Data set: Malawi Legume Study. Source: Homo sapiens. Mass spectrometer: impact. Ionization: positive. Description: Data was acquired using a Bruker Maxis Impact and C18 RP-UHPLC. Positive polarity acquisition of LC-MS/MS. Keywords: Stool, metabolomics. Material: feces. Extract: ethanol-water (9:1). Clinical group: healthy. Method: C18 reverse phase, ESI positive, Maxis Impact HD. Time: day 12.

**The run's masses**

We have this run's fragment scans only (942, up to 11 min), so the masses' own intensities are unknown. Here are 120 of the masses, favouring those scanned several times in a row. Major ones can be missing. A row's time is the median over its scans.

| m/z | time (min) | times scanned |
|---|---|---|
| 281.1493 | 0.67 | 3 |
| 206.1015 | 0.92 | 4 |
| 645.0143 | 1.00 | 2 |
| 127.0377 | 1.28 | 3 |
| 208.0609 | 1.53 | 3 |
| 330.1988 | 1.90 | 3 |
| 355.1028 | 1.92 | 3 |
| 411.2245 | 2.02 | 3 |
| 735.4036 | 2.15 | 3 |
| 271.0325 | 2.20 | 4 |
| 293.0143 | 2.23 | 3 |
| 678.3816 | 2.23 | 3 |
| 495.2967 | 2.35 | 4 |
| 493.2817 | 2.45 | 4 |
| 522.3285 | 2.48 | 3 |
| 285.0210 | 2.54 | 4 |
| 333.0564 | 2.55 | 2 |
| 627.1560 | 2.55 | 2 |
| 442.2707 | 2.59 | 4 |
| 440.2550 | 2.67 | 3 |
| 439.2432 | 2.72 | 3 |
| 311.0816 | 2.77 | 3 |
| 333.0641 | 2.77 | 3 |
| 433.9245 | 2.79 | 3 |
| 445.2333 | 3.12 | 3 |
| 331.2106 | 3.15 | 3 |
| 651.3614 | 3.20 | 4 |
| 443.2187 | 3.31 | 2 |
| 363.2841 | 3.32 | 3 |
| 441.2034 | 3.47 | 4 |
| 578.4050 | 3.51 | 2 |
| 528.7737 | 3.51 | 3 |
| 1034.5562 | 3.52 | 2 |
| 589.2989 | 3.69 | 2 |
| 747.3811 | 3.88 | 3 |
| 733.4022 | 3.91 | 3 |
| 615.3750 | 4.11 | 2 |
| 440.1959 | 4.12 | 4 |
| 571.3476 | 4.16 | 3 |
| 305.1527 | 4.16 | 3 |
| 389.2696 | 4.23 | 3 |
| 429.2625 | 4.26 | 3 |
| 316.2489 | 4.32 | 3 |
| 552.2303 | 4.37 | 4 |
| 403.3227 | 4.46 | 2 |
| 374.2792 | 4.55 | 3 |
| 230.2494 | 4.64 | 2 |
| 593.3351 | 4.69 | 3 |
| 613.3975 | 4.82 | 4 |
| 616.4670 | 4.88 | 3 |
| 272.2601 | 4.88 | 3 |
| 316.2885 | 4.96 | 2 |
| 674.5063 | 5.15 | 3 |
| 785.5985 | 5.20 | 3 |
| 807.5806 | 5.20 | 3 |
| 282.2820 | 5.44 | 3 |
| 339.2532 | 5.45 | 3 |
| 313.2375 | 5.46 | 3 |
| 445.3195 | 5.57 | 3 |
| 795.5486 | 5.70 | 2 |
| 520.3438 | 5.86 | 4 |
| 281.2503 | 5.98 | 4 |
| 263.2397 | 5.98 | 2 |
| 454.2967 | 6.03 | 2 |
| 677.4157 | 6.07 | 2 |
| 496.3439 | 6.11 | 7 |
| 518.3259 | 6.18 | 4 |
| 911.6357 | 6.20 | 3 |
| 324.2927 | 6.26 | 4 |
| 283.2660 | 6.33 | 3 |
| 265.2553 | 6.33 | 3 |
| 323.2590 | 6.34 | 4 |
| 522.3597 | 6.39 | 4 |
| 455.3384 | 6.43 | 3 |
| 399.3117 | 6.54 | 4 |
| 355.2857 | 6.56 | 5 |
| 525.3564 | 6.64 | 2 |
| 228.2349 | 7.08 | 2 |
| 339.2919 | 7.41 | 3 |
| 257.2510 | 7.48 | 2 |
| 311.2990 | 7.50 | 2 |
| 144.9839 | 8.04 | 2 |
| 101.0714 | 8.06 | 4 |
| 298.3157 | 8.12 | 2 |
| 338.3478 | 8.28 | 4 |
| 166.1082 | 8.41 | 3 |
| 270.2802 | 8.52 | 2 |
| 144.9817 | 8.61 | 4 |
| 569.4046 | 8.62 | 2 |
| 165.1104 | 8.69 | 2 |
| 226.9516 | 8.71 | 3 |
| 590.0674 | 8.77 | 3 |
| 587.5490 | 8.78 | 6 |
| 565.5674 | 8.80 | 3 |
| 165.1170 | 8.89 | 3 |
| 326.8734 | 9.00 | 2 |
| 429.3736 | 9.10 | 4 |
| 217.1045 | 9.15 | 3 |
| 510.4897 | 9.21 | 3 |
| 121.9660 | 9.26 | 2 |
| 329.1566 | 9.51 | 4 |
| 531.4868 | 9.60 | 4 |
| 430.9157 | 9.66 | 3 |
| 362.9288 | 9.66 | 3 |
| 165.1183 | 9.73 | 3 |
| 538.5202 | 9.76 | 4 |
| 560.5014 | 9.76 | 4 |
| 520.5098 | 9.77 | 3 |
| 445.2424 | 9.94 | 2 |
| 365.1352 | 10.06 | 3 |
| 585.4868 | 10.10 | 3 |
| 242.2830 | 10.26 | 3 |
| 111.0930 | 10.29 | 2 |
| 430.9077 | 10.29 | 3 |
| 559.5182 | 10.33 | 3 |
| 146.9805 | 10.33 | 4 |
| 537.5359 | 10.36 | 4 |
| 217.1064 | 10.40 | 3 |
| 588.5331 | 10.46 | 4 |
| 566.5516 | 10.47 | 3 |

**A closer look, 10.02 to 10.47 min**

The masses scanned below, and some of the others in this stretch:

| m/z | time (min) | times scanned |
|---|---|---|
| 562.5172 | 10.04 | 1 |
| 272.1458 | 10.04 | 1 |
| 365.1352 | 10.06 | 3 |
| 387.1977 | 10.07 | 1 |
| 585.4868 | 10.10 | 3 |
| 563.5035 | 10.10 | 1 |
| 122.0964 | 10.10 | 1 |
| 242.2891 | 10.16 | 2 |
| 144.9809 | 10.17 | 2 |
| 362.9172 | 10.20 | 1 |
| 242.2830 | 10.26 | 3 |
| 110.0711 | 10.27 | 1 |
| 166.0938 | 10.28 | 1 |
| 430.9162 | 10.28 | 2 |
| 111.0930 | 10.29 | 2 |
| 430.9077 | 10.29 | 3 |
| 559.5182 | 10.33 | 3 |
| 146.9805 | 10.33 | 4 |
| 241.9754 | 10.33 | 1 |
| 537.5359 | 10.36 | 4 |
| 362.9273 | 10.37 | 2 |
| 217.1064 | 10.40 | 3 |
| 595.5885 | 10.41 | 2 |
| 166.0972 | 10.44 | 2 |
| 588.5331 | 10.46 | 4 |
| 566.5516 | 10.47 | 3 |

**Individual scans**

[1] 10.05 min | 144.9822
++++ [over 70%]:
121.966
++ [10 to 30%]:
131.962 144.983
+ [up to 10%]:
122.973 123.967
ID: Best ion formula, uncertain: C5H2N2NaS+. A better scan would help confirm this. Much of the strong signal is not assigned to this ion.

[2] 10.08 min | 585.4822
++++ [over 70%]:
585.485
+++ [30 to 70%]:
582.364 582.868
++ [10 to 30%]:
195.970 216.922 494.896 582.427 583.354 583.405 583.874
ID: Best ion formula, uncertain: C36H66NaO4+. A better scan would help confirm this. Much of the strong signal is not assigned to this ion.

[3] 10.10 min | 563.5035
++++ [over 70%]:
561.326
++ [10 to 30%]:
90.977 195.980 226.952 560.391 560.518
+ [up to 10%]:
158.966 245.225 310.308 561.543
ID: Best ion formula, uncertain: C36H67O4+. A better scan would help confirm this. Much of the strong signal is not assigned to this ion.

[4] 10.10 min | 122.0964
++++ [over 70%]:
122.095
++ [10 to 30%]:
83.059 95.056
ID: Best ion formula, uncertain: C8H12N+. A better scan would help confirm this.

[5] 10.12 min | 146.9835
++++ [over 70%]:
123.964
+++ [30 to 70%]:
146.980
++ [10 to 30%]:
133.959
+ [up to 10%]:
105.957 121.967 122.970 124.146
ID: Likely inorganic or metal-containing ion. (p = 0.80)

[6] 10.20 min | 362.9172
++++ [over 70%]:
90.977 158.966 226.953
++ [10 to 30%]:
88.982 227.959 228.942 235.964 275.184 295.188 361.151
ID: Likely inorganic or metal-containing ion. (p = 0.80)

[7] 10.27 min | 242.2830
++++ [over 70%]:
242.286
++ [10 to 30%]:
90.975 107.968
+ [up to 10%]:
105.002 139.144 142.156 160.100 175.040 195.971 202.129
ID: Best ion formula, uncertain: C16H36N+. A better scan would help confirm this.

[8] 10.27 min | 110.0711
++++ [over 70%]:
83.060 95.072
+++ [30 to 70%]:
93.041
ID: Likely formula C5H7N3 ([M+H]+, ion C5H8N3+).

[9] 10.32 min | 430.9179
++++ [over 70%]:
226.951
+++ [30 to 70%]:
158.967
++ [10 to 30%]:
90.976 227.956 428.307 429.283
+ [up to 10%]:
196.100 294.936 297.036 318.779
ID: Likely salt cluster ion. (p = 0.80)

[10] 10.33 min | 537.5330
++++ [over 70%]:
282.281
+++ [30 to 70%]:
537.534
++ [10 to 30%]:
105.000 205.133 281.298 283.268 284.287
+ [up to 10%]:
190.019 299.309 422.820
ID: [M+H]+ of C34H68N2O2; a weak lead is N-[2-(hexadecanoylamino)ethyl]hexadecanamide, CCCCCCCCCCCCCCCC(=O)NCCNC(=O)CCCCCCCCCCCCCCC or something close to it. (p = 0.52). Class: Fatty Acyls. A better scan would help confirm this.
Peak formulas, by exact mass:
  281.298 C18H37N2+
  282.281 C18H36NO+
  299.309 C18H39N2O+
  537.534 C34H69N2O2+ precursor

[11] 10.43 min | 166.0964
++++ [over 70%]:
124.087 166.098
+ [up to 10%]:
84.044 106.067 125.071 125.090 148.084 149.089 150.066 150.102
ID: Likely formula C8H11N3O ([M+H]+, ion C8H12N3O+). (p = 0.97).
Peak formulas, by exact mass:
  84.044 C4H6NO+
  124.087 C6H10N3+
  125.071 C6H9N2O+
  150.066 C7H8N3O+
  166.098 C8H12N3O+ precursor
Possible structures for C8H11N3O [M+H]+ (probability):
  N-(4,6-dimethylpyrimidin-2-yl)acetamide, CC(=O)Nc1nc(C)cc(C)n1: 0.05
  N-(2,5-dimethylpyrimidin-4-yl)acetamide, CC(=O)Nc1nc(C)ncc1C (in silico): 0.05
  not listed: 0.90

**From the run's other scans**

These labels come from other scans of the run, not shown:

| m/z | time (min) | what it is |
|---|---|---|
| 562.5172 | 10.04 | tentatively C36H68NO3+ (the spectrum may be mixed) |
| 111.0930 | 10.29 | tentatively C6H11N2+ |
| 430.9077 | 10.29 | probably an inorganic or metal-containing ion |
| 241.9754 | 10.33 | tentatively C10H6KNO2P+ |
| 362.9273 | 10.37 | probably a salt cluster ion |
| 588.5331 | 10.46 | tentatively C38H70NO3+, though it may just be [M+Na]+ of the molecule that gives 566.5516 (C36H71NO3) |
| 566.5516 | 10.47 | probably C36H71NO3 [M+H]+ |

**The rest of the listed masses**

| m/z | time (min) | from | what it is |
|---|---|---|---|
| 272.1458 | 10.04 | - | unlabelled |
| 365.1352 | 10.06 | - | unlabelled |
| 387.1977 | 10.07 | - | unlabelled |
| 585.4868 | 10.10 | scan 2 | tentatively C36H66NaO4+ (the spectrum may be mixed) |
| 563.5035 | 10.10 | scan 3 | tentatively C36H67O4+ (the spectrum may be mixed) |
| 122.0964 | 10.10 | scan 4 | tentatively C8H12N+ |
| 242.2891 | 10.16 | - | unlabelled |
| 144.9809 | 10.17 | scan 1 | tentatively C5H2N2NaS+ (the spectrum may be mixed) |
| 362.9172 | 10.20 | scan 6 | probably an inorganic or metal-containing ion |
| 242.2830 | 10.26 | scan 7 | tentatively C16H36N+ |
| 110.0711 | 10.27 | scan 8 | probably C5H7N3 [M+H]+ |
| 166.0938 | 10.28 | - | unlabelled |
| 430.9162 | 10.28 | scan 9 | probably a salt cluster ion |
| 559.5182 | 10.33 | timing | probably [M+Na]+ of the molecule that gives 537.5359 (tentatively N-[2-(hexadecanoylamino)ethyl]hexadecanamide or an isomer), usually a lab contaminant |
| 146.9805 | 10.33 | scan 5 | probably an inorganic or metal-containing ion |
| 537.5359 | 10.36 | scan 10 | tentatively N-[2-(hexadecanoylamino)ethyl]hexadecanamide or an isomer, C34H68N2O2 [M+H]+, usually a lab contaminant |
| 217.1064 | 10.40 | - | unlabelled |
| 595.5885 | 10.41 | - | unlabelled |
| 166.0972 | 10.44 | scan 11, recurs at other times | probably C8H11N3O [M+H]+ (perhaps background, or a peak's tail) |

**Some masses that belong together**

- At 10.36 min, 2 masses probably come from one molecule, tentatively N-[2-(hexadecanoylamino)ethyl]hexadecanamide or an isomer (C34H68N2O2), usually a lab contaminant: 537.5359 [M+H]+ and 559.5182 [M+Na]+.